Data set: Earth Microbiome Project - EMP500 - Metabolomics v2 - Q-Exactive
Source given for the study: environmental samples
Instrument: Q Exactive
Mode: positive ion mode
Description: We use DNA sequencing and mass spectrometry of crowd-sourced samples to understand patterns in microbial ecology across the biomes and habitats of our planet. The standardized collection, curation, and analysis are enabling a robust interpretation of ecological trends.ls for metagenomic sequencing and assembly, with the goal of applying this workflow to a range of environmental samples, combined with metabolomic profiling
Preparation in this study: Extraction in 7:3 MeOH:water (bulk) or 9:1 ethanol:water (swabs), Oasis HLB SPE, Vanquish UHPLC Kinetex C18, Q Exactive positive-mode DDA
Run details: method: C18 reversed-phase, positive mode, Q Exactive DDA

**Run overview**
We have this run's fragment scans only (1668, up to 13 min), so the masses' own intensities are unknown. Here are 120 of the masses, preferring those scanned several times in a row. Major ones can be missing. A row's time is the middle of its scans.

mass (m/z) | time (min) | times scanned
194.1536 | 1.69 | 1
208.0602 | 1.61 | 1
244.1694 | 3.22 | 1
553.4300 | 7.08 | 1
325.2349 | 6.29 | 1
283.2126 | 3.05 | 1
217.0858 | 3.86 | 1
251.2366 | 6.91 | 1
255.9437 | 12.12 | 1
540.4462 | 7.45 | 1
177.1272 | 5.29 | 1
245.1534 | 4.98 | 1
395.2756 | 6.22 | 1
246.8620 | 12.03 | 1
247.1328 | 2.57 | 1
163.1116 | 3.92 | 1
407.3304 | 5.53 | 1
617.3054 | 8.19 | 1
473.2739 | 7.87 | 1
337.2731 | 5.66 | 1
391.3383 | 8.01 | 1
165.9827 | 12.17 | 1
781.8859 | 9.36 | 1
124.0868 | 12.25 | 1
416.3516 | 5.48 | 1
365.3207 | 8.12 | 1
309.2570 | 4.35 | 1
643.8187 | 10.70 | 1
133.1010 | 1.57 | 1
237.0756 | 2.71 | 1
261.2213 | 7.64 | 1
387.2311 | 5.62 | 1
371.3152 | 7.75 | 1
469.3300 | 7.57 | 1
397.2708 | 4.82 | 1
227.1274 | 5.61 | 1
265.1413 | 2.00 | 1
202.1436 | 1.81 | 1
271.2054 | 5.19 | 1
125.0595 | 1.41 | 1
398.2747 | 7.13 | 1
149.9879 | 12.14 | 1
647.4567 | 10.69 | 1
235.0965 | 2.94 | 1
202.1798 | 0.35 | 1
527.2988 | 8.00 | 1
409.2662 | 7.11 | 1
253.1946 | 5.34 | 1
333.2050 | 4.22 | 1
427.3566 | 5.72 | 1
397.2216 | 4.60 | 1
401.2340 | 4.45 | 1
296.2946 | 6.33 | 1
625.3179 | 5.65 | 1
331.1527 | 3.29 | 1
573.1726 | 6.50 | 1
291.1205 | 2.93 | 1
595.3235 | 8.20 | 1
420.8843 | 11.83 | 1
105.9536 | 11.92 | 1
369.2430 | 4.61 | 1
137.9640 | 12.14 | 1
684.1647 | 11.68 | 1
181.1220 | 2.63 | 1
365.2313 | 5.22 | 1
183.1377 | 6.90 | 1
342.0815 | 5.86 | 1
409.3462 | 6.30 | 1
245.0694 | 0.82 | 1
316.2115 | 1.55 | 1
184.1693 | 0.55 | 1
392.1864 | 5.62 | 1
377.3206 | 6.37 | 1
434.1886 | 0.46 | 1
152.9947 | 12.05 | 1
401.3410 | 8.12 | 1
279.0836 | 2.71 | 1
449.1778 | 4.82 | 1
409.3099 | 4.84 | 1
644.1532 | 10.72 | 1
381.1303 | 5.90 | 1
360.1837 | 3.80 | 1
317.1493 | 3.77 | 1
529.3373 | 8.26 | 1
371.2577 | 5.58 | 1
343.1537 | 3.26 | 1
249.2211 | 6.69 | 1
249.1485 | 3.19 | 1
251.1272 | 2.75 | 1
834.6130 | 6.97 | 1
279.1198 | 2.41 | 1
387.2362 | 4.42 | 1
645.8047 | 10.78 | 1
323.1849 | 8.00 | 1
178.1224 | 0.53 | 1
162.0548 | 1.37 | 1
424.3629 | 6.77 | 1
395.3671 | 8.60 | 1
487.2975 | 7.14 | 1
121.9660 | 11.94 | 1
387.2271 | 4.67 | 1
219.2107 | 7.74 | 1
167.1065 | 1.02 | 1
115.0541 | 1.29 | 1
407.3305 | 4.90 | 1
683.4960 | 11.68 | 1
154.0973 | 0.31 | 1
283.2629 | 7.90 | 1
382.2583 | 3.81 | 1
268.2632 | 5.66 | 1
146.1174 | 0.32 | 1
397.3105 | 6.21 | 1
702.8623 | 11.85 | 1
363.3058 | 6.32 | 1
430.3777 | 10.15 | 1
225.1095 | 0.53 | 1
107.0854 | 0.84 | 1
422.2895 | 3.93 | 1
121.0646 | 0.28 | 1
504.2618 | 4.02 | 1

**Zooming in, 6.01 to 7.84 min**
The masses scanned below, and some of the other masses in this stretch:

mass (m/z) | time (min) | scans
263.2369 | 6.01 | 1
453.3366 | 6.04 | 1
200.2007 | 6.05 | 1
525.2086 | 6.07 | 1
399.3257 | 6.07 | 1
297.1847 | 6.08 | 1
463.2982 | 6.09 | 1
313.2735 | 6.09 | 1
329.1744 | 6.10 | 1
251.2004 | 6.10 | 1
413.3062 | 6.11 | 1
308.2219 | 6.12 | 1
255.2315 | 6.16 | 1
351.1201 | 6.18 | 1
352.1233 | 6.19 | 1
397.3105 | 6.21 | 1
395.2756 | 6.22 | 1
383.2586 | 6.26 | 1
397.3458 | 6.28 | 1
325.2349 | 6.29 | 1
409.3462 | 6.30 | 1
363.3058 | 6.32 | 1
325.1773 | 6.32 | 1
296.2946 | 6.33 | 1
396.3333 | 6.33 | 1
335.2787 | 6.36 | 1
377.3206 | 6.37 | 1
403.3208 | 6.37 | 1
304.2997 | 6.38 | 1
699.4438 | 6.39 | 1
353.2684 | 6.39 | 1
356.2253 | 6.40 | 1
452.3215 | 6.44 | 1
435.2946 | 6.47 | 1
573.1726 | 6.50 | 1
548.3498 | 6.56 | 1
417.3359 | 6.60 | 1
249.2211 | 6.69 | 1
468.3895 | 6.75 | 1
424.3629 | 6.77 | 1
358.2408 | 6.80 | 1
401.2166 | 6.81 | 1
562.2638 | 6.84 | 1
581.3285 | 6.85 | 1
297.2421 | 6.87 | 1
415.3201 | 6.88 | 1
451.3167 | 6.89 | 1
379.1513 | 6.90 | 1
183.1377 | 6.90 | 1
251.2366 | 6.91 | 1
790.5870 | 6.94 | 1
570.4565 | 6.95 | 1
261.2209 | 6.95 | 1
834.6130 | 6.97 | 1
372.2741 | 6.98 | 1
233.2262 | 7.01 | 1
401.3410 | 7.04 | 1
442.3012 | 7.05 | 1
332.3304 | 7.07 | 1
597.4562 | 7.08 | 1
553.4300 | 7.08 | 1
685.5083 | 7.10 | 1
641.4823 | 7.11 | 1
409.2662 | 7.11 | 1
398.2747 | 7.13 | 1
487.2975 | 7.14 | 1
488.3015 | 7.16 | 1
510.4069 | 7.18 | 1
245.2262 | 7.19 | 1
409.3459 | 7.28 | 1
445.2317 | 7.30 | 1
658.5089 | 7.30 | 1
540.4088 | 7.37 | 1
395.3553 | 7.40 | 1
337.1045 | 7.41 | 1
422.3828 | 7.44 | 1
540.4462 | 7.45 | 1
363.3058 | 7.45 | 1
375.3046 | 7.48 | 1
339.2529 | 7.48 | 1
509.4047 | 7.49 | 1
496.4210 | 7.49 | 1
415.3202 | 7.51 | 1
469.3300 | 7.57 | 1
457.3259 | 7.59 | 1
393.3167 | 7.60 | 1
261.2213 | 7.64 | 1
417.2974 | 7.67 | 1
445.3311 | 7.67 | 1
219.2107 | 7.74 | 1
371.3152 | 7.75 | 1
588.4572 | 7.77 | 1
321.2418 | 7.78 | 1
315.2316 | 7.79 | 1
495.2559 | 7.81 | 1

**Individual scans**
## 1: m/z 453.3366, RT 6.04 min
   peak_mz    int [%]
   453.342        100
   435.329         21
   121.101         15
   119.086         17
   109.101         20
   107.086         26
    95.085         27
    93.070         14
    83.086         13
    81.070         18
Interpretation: Low-mass fragments fit 119.086 C9H11+, 109.101 C8H13+, 107.086 C8H11+, 95.085 C7H11+, 93.070 C7H9+, 83.086 C6H11+, 81.070 C6H9+.

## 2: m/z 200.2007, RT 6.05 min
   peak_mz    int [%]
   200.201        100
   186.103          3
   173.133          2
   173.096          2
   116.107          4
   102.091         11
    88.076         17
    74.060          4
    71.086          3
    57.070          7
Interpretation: [M+H]+ of C12H25NO; probably Dodecanamide, CCCCCCCCCCCC(N)=O or a near isomer.
Fragment ions:
- 200.201 precursor
- 116.107 C6H14NO+ (loss of C6H12)
- 102.091 C5H12NO+ (loss of C7H14)
- 88.076 C4H10NO+ (loss of C8H16)
- 74.060 C3H8NO+ (loss of C9H18)
- 71.086 C5H11+ (loss of C7H15NO)
- 57.070 C4H9+ (loss of C8H17NO)

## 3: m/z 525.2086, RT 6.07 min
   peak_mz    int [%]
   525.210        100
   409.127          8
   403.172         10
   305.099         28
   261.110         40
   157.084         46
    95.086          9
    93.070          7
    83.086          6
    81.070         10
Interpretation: C27H34NaO9+; most likely C27H34O9 as [M+Na]+. No structure assigned.
Fragment ions:
- 525.210 precursor
- 403.172 C20H28NaO7+ (loss of C7H6O2)
- 305.099 C14H18NaO6+
- 261.110 C13H18NaO4+
- 157.084 C6H14NaO3+
- 95.086 C7H11+
- 93.070 C7H9+
- 83.086 C6H11+
- 81.070 C6H9+

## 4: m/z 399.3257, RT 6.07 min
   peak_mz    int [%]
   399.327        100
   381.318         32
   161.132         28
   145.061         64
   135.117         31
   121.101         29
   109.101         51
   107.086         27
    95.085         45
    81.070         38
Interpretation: Ion formula C27H43O2+; adduct and structure open.
Structure candidates, most likely first:
- 3beta,7beta-Dihydroxy-5beta-cholestan-26-oic acid, CC(CCCC(C)C1CCC2C3C(O)CC4CC(O)CCC4(C)C3CCC12C)C(=O)O as [M+H-2H2O]+, p=0.20
- 3-hydroxy-5-cholestenoic acid, CC(CCCC(C)C1CCC2C3CC=C4CC(O)CCC4(C)C3CCC12C)C(=O)O as [M+H-H2O]+, p=0.20
- something else, p=0.60
Fragment ions:
- 399.327 precursor
- 161.132 C12H17+
- 135.117 C10H15+
- 109.101 C8H13+
- 107.086 C8H11+
- 95.085 C7H11+
- 81.070 C6H9+

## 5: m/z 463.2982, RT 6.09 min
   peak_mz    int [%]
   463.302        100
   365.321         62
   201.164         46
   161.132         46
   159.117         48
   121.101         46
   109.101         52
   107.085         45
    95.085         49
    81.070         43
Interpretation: Precursor loses H3PO4 to 365.321. Low-mass fragments fit 161.132 C12H17+, 159.117 C12H15+, 109.101 C8H13+, 107.085 C8H11+, 95.085 C7H11+, 81.070 C6H9+.

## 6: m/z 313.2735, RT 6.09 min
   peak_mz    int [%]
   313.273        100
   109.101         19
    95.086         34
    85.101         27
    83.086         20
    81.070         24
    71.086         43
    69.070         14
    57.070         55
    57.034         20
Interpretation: Likely the lipid MG 16:0 (C19H38O4, [M+H-H2O]+).
Fragment ions:
- 313.273 precursor
- 109.101 C8H13+
- 95.086 C7H11+
- 85.101 C6H13+
- 83.086 C6H11+
- 81.070 C6H9+
- 71.086 C5H11+
- 69.070 C5H9+
- 57.070 C4H9+
- 57.034 C3H5O+

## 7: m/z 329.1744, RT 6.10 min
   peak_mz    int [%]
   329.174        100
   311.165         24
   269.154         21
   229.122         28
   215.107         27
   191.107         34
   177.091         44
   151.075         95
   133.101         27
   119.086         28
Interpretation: Ion formula C20H25O4+; adduct and structure open.
Fragment ions:
- 329.174 precursor
- 311.165 C20H23O3+ (loss of H2O)
- 269.154 C18H21O2+ (loss of C2H4O2)
- 229.122 C15H17O2+ (loss of C5H8O2)
- 215.107 C14H15O2+ (loss of C6H10O2)
- 191.107 C12H15O2+ (loss of C8H10O2)
- 177.091 C11H13O2+ (loss of C9H12O2)
- 151.075 C9H11O2+ (loss of C11H14O2)
- 119.086 C9H11+

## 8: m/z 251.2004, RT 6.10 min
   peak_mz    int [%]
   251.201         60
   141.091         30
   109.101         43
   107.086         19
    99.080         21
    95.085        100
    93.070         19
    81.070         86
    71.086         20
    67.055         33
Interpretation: Ion formula C16H27O2+; adduct and structure open.
Fragment ions:
- 251.201 precursor
- 141.091 C8H13O2+ (loss of C8H14)
- 109.101 C8H13+ (loss of C8H14O2)
- 107.086 C8H11+ (loss of C8H16O2)
- 99.080 C6H11O+ (loss of C10H16O)
- 95.085 C7H11+ (loss of C9H16O2)
- 93.070 C7H9+ (loss of C9H18O2)
- 81.070 C6H9+ (loss of C10H18O2)
- 71.086 C5H11+ (loss of C11H16O2)
- 67.055 C5H7+ (loss of C11H20O2)

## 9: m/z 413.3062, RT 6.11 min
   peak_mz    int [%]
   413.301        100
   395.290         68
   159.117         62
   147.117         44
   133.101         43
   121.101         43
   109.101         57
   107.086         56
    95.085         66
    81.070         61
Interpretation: Low-mass fragments fit 159.117 C12H15+, 147.117 C11H15+, 109.101 C8H13+, 107.086 C8H11+, 95.085 C7H11+, 81.070 C6H9+.

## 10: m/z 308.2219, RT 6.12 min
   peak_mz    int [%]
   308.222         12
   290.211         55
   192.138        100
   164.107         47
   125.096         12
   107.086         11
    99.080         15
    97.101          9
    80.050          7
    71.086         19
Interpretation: C18H30NO3+; most likely C18H29NO3 as [M+H]+. No structure assigned.
Fragment ions:
- 308.222 precursor
- 290.211 C18H28NO2+ (loss of H2O)
- 192.138 C12H18NO+ (loss of C6H12O2)
- 164.107 C10H14NO+ (loss of C8H16O2)
- 125.096 C8H13O+ (loss of C10H17NO2)
- 107.086 C8H11+
- 99.080 C6H11O+
- 97.101 C7H13+
- 80.050 C5H6N+
- 71.086 C5H11+

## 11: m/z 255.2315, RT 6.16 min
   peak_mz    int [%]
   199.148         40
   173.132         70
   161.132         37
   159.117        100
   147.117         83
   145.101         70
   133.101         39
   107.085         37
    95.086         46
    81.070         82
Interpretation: Ion formula C16H31O2+; adduct and structure open.
Fragment ions:
- 107.085 C8H11+
- 95.086 C7H11+ (loss of C9H20O2)
- 81.070 C6H9+ (loss of C10H22O2)

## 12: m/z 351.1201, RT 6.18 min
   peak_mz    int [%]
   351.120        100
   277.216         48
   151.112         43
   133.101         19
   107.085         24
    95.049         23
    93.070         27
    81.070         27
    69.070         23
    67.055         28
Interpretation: C19H20NaO5+; most likely C19H20O5 as [M+Na]+. No structure assigned. Another ion of the same compound would help confirm this.
Fragment ions:
- 351.120 precursor
- 151.112 C10H15O+
- 107.085 C8H11+
- 95.049 C6H7O+
- 93.070 C7H9+
- 81.070 C6H9+
- 69.070 C5H9+
- 67.055 C5H7+

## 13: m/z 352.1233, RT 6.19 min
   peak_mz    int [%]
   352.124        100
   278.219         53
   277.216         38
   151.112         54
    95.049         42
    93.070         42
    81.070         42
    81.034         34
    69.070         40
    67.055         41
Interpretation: Low-mass fragments fit 151.112 C10H15O+, 95.049 C6H7O+, 93.070 C7H9+, 81.070 C6H9+, 81.034 C5H5O+, 69.070 C5H9+, 67.055 C5H7+.

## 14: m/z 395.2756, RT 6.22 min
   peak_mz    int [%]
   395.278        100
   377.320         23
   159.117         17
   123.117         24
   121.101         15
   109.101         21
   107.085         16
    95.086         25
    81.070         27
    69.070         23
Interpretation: Low-mass fragments fit 159.117 C12H15+, 123.117 C9H15+, 109.101 C8H13+, 107.085 C8H11+, 95.086 C7H11+, 81.070 C6H9+, 69.070 C5H9+.

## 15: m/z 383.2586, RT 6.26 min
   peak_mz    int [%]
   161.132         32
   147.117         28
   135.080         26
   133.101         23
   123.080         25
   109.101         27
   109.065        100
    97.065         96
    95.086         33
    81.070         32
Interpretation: Formula only (level 4): C25H34O3, [M+H]+.
Fragment ions:
- 161.132 C12H17+
- 147.117 C11H15+
- 135.080 C9H11O+
- 123.080 C8H11O+
- 109.101 C8H13+
- 109.065 C7H9O+
- 97.065 C6H9O+
- 95.086 C7H11+
- 81.070 C6H9+

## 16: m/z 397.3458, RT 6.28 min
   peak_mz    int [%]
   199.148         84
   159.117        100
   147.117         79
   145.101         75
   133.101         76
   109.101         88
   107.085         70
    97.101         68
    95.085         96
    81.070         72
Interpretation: Low-mass fragments fit 159.117 C12H15+, 147.117 C11H15+, 145.101 C11H13+, 109.101 C8H13+, 107.085 C8H11+, 97.101 C7H13+, 95.085 C7H11+, 81.070 C6H9+.

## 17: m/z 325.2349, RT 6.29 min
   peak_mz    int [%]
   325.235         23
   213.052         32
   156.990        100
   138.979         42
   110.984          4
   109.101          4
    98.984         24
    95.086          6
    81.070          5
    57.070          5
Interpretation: Ion formula probably C17H34NaO4+.

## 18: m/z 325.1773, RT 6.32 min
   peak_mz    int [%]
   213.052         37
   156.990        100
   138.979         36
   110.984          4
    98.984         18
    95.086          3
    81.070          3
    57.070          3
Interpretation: C14H30O6P+; most likely C14H29O6P as [M+H]+. No structure assigned.
Fragment ions:
- 213.052 C6H14O6P+ (loss of C8H16)
- 156.990 C2H6O6P+ (loss of C12H24)
- 138.979 C2H4O5P+ (loss of C12H26O)
- 98.984 H4O4P+

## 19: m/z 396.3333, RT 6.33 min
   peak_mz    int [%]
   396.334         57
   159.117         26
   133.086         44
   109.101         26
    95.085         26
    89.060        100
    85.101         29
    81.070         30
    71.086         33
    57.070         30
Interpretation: C20H46NO6+; most likely C20H42O6 as [M+NH4]+. No structure assigned.
Structure candidates for C20H42O6 [M+NH4]+, most likely first:
- 2-[2-[2-[2-(2-decoxyethoxy)ethoxy]ethoxy]ethoxy]ethanol, CCCCCCCCCCOCCOCCOCCOCCOCCO, p=0.42
- CCCCCCC(C)CCOCCOCCOCCOCCOCCO, p=0.03
- something else, p=0.55
Fragment ions:
- 396.334 precursor
- 159.117 C12H15+
- 109.101 C8H13+
- 95.085 C7H11+
- 89.060 C4H9O2+
- 85.101 C6H13+
- 81.070 C6H9+
- 71.086 C5H11+
- 57.070 C4H9+

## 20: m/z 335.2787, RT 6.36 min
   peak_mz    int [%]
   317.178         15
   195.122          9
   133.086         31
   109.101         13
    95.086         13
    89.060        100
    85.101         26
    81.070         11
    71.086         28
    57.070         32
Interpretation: C18H39O5+; most likely C18H38O5 as [M+H]+. No structure assigned. Likely class: Organooxygen compounds.
Structure candidates for C18H38O5 [M+H]+, most likely first:
- 2-[2-[2-(2-decoxyethoxy)ethoxy]ethoxy]ethanol, CCCCCCCCCCOCCOCCOCCOCCO, p=0.41
- something else, p=0.59
Fragment ions:
- 195.122 C8H19O5+ (loss of C10H20)
- 109.101 C8H13+
- 95.086 C7H11+
- 85.101 C6H13+
- 81.070 C6H9+
- 71.086 C5H11+
- 57.070 C4H9+

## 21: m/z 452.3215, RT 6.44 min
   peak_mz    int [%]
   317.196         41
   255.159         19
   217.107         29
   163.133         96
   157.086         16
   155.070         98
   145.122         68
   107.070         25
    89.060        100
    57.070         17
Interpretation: [M+NH4]+ of C22H42O8, probably Bis[2-(2-butoxyethoxy)ethyl] hexandioate, CCCCOCCOCCOC(=O)CCCCC(=O)OCCOCCOCCCC.
Structure candidates for C22H42O8 [M+NH4]+, most likely first:
- Bis[2-(2-butoxyethoxy)ethyl] hexandioate, CCCCOCCOCCOC(=O)CCCCC(=O)OCCOCCOCCCC, p=0.71
- bis[2-(2-butoxyethoxy)ethyl] 2-propylpropanedioate, CCCCOCCOCCOC(=O)C(CCC)C(=O)OCCOCCOCCCC, p=0.03
- something else, p=0.26
Fragment ions:
- 217.107 C10H17O5+
- 163.133 C8H19O3+ (*OCCOCCOCCCC)
- 157.086 C8H13O3+
- 155.070 C8H11O3+
- 145.122 C8H17O2+ (*CCOCCOCCCC)
- 107.070 C4H11O3+
- 89.060 C4H9O2+
- 57.070 C4H9+ (*CCCC)

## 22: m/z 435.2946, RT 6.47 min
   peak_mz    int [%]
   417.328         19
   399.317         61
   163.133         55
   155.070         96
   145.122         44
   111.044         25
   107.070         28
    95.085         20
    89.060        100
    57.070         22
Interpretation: Appears at about the same time as scan 21, and the two masses fit one molecule, C22H42O8, as [M+NH4]+ there and [M+H]+ here. That would make the ion C22H43O8+.
Structure candidates for C22H42O8 [M+H]+, most likely first:
- Bis[2-(2-butoxyethoxy)ethyl] hexandioate, CCCCOCCOCCOC(=O)CCCCC(=O)OCCOCCOCCCC, p=0.29
- bis[2-[2-(2-methylpropoxy)ethoxy]ethyl] hexanedioate, CC(C)COCCOCCOC(=O)CCCCC(=O)OCCOCCOCC(C)C, p=0.03
- bis[2-(2-butoxyethoxy)ethyl] 3-methylpentanedioate, CCCCOCCOCCOC(=O)CC(C)CC(=O)OCCOCCOCCCC, p=0.03
- bis[2-(2-butoxyethoxy)ethyl] 2-propylpropanedioate, CCCCOCCOCCOC(=O)C(CCC)C(=O)OCCOCCOCCCC, p=0.03
- something else, p=0.62
Fragment ions:
- 163.133 C8H19O3+
- 155.070 C8H11O3+
- 145.122 C8H17O2+
- 111.044 C6H7O2+
- 107.070 C4H11O3+
- 95.085 C7H11+
- 89.060 C4H9O2+
- 57.070 C4H9+

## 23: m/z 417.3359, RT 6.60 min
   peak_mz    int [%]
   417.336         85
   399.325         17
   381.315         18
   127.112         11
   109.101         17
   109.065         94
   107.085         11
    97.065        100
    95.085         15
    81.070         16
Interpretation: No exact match. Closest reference: testosterone 4-methylvalerate, CC(C)CCC(=O)OC1CCC2C3CCC4=CC(=O)CCC4(C)C3CCC12C ([M+H]+ 387.2894), shifted by +30.0470 (+C2H6). Formula C27H44O3, [M+H]+. The formula is firmer than the structure.
Fragment ions:
- 417.336 precursor
- 127.112 C8H15O+
- 109.101 C8H13+
- 109.065 C7H9O+
- 107.085 C8H11+
- 97.065 C6H9O+
- 95.085 C7H11+
- 81.070 C6H9+

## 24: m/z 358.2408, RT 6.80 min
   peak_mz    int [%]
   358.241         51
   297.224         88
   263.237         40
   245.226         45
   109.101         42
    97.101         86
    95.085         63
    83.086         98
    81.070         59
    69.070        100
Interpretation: Formula candidates: C19H36NO3S+ 0.87. Top candidate: [M+H]+ of C19H35NO3S. Under C19H36NO3S+: assigned ions: 297.224 C18H33OS+, 263.237 C18H31O+, 245.226 C18H29+, 109.101 C8H13+, 97.101 C7H13+, 95.085 C7H11+, 83.086 C6H11+, 81.070 C6H9+, 69.070 C5H9+.

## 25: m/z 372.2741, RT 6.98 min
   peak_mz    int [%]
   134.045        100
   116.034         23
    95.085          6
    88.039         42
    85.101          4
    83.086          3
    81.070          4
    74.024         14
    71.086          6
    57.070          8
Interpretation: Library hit: CCCCCCCCCCCCCCCC(=O)NC(CC(=O)O)C(=O)O; C20H37NO5; [M+H]+. Chain, branch and double-bond positions are not determined.
Fragment ions:
- 134.045 C4H8NO4+
- 116.034 C4H6NO3+
- 95.085 C7H11+
- 88.039 C3H6NO2+
- 85.101 C6H13+
- 83.086 C6H11+
- 81.070 C6H9+

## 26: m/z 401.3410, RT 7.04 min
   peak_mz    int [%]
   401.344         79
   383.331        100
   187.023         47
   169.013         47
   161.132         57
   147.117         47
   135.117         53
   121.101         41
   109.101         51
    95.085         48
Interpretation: [M+H]+ of C27H44O2. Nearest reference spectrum 24-oxocholesterol (LMST01010133), CC(C)C(=O)CCC(C)C1CCC2C3CC=C4CC(O)CCC4(C)C3CCC12C; the fit is partial, so an isomer is as likely.
Fragment ions:
- 401.344 precursor
- 383.331 C27H43O+ (loss of H2O)
- 161.132 C12H17+
- 147.117 C11H15+
- 135.117 C10H15+
- 109.101 C8H13+
- 95.085 C7H11+

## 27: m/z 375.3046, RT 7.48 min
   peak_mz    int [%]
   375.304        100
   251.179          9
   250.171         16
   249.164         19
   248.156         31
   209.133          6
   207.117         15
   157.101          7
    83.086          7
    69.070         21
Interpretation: Ion formula C28H39+; adduct and structure open.
Fragment ions:
- 375.304 precursor
- 251.179 C19H23+ (loss of C9H16)
- 250.171 C19H22+•
- 249.164 C19H21+ (loss of C9H18)
- 248.156 C19H20+•
- 209.133 C16H17+ (loss of C12H22)
- 207.117 C16H15+ (loss of C12H24)
- 157.101 C12H13+
- 83.086 C6H11+
- 69.070 C5H9+

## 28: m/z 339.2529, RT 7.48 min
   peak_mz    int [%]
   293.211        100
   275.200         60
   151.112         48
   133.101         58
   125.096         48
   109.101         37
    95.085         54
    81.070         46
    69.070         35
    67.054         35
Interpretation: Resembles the [M+H-H2O]+ spectrum of FA 18:2;O3 (m/z 311.2217); the precursor differs by +C2H4. That gives C20H35O4+. Most simply C2H4 more (chain two carbons longer, or two methyls), position undetermined. The formula is firmer than the structure.
Fragment ions:
- 293.211 C18H29O3+ (loss of C2H6O)
- 275.200 C18H27O2+
- 151.112 C10H15O+ (loss of C10H20O3)
- 125.096 C8H13O+
- 109.101 C8H13+
- 95.085 C7H11+
- 81.070 C6H9+
- 69.070 C5H9+
- 67.054 C5H7+

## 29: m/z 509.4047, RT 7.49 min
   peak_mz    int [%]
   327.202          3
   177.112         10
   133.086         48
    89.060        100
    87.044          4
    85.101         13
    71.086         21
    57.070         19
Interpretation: C27H57O8+; most likely C27H56O8 as [M+H]+. No structure assigned.
Fragment ions:
- 85.101 C6H13+
- 71.086 C5H11+
- 57.070 C4H9+

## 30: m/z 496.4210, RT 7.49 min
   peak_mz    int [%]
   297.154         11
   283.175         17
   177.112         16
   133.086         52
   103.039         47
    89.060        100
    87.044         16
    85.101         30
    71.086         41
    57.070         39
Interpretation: C26H58NO7+; most likely C26H54O7 as [M+NH4]+. No structure assigned.
Structure candidates for C26H54O7 [M+NH4]+, most likely first:
- 3,6,9,12,15,18-Hexaoxadotriacontan-1-ol, CCCCCCCCCCCCCCOCCOCCOCCOCCOCCOCCO, p=0.48
- something else, p=0.52
Fragment ions:
- 283.175 C12H27O7+
- 103.039 C4H7O3+
- 87.044 C4H7O2+
- 85.101 C6H13+
- 71.086 C5H11+
- 57.070 C4H9+

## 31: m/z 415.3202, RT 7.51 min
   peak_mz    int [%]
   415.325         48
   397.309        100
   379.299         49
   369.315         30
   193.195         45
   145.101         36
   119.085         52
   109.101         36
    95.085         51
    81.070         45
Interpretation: Level 3: related to the [M+H-H2O]+ ion of cholestan-6-oxo-3,5-diol (LMST01010126), CC(C)CCCC(C)C1CCC2C3CC(=O)C4(O)CC(O)CCC4(C)C3CCC12C, with +O -H2 (+13.9793 Da). That gives C27H43O3+. The formula is firmer than the structure.
Fragment ions:
- 397.309 C27H41O2+ (loss of H2O)
- 379.299 C27H39O+ (loss of 2 H2O)
- 145.101 C11H13+
- 119.085 C9H11+
- 109.101 C8H13+
- 95.085 C7H11+
- 81.070 C6H9+

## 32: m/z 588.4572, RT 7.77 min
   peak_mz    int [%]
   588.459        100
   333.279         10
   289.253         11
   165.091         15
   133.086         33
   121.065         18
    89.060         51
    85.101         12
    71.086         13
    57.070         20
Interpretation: Low-mass fragments fit 165.091 C10H13O2+, 121.065 C8H9O+, 89.060 C4H9O2+, 85.101 C6H13+, 71.086 C5H11+, 57.070 C4H9+.

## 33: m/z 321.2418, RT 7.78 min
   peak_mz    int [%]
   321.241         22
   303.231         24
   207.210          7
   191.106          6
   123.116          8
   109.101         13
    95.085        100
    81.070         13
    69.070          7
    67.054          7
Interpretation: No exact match. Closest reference: FA 20:2;O ([M+H-H2O]+ 307.2632), shifted by +13.9793 (+O -H2). That gives C20H33O3+. Most simply CH2 oxidized to a carbonyl, position undetermined. The formula is firmer than the structure.
Fragment ions:
- 321.241 precursor
- 303.231 C20H31O2+ (loss of H2O)
- 191.106 C12H15O2+ (loss of C8H18O)
- 123.116 C9H15+ (loss of C11H18O3)
- 109.101 C8H13+
- 95.085 C7H11+
- 81.070 C6H9+
- 69.070 C5H9+
- 67.054 C5H7+

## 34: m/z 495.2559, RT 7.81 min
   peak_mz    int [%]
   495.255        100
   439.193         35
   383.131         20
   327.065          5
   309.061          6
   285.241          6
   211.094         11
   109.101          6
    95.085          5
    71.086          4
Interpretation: C24H40NaO9+; most likely C24H40O9 as [M+Na]+. No structure assigned. Another ion of the same compound would help confirm this.
Fragment ions:
- 495.255 precursor
- 439.193 C20H32NaO9+ (loss of C4H8)
- 383.131 C16H24NaO9+ (loss of C8H16)
- 211.094 C9H16NaO4+
- 109.101 C8H13+
- 95.085 C7H11+
- 71.086 C5H11+

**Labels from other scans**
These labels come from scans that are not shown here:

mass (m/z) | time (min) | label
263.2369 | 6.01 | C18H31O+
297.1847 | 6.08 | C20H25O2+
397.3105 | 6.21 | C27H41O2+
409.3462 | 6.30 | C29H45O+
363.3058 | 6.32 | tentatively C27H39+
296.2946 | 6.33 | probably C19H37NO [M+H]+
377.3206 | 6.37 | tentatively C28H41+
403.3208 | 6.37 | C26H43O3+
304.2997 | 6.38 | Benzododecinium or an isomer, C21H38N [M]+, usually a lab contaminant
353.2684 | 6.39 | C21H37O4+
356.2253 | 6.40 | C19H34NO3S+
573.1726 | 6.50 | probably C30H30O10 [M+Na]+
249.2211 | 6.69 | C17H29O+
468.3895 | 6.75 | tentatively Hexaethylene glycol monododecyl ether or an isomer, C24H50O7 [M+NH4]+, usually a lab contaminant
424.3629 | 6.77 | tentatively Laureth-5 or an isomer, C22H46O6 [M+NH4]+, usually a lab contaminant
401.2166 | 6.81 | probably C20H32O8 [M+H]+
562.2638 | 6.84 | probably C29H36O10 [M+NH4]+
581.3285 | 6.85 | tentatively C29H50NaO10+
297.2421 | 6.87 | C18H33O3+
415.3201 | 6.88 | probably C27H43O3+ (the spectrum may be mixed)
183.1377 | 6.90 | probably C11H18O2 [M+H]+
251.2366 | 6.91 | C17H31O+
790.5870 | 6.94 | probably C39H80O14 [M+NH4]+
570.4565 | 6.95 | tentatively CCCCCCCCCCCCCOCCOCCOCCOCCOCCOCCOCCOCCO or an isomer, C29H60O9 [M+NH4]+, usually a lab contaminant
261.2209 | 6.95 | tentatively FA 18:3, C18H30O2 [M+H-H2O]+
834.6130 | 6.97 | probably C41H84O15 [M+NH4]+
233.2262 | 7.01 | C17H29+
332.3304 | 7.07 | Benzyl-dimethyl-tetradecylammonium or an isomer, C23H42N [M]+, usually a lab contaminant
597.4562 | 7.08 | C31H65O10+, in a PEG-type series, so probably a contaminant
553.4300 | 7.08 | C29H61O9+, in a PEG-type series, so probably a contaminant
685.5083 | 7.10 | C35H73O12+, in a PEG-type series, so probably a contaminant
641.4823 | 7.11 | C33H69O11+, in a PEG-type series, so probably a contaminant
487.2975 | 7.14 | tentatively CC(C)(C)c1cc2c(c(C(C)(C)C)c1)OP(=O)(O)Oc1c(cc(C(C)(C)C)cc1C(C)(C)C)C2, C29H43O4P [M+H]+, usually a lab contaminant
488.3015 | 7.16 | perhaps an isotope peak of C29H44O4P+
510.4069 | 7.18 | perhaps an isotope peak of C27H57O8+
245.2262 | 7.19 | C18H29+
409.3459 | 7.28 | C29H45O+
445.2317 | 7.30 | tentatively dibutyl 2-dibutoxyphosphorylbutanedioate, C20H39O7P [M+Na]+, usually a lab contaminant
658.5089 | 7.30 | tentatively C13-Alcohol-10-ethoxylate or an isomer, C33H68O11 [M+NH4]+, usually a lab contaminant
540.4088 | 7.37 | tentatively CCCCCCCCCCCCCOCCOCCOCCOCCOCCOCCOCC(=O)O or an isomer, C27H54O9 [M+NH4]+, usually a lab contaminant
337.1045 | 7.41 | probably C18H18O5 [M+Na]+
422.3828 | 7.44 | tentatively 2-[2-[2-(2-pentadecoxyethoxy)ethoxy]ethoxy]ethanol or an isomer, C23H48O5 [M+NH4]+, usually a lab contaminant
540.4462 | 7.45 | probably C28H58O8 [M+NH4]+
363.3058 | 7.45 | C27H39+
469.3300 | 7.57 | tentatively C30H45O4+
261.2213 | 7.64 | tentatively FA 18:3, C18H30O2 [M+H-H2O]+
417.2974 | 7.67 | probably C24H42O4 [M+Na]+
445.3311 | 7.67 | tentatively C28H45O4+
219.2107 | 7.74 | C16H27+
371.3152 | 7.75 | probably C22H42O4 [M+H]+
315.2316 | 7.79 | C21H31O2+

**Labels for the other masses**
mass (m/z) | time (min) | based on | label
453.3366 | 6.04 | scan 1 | unknown
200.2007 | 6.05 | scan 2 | likely Dodecanamide or an isomer, C12H25NO [M+H]+, usually a lab contaminant
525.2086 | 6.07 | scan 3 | probably C27H34O9 [M+Na]+
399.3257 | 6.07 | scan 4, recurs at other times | C27H43O2+ (perhaps background, or a peak's tail)
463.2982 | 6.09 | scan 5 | unknown
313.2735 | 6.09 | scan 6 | likely MG 16:0, C19H38O4 [M+H-H2O]+
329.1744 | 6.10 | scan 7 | C20H25O4+
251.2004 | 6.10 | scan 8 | C16H27O2+
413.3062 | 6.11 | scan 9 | unknown
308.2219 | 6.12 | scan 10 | probably C18H29NO3 [M+H]+
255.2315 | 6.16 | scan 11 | C16H31O2+
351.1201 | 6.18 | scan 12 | probably C19H20O5 [M+Na]+
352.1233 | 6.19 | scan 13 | unknown
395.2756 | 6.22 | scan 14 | unknown
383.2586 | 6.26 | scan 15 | probably C25H34O3 [M+H]+
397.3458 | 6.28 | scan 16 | unknown
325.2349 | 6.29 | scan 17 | tentatively C17H34NaO4+
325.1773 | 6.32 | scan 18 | probably C14H29O6P [M+H]+
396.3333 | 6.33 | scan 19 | probably C20H42O6 [M+NH4]+
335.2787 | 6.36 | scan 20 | probably C18H38O5 [M+H]+
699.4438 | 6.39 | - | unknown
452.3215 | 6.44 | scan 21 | likely Bis[2-(2-butoxyethoxy)ethyl] hexandioate, C22H42O8 [M+NH4]+, usually a lab contaminant
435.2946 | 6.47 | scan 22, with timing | probably [M+H]+ of the molecule that gives 452.3215 (likely Bis[2-(2-butoxyethoxy)ethyl] hexandioate), usually a lab contaminant
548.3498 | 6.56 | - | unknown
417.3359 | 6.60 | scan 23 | probably C27H44O3 [M+H]+
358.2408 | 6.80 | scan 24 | unknown
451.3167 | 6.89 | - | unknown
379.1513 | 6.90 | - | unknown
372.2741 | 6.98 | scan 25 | putatively CCCCCCCCCCCCCCCC(=O)NC(CC(=O)O)C(=O)O or an isomer, C20H37NO5 [M+H]+
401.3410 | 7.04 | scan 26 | tentatively 24-oxocholesterol (LMST01010133) or an isomer, C27H44O2 [M+H]+
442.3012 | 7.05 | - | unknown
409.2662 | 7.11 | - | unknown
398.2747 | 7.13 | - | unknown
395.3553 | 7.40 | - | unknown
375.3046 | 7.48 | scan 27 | C28H39+
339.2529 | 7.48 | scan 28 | C20H35O4+
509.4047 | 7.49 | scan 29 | probably C27H56O8 [M+H]+, in a PEG-type series, so probably a contaminant
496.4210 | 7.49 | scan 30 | probably C26H54O7 [M+NH4]+
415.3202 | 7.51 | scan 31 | C27H43O3+
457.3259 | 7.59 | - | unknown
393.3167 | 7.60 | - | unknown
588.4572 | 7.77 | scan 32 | unknown
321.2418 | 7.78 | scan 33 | C20H33O3+
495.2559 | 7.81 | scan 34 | probably C24H40O9 [M+Na]+

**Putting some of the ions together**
- At 6.44 min, 2 masses probably come from one molecule, likely Bis[2-(2-butoxyethoxy)ethyl] hexandioate (C22H42O8), usually a lab contaminant: 452.3215 [M+NH4]+ and 435.2946 [M+H]+.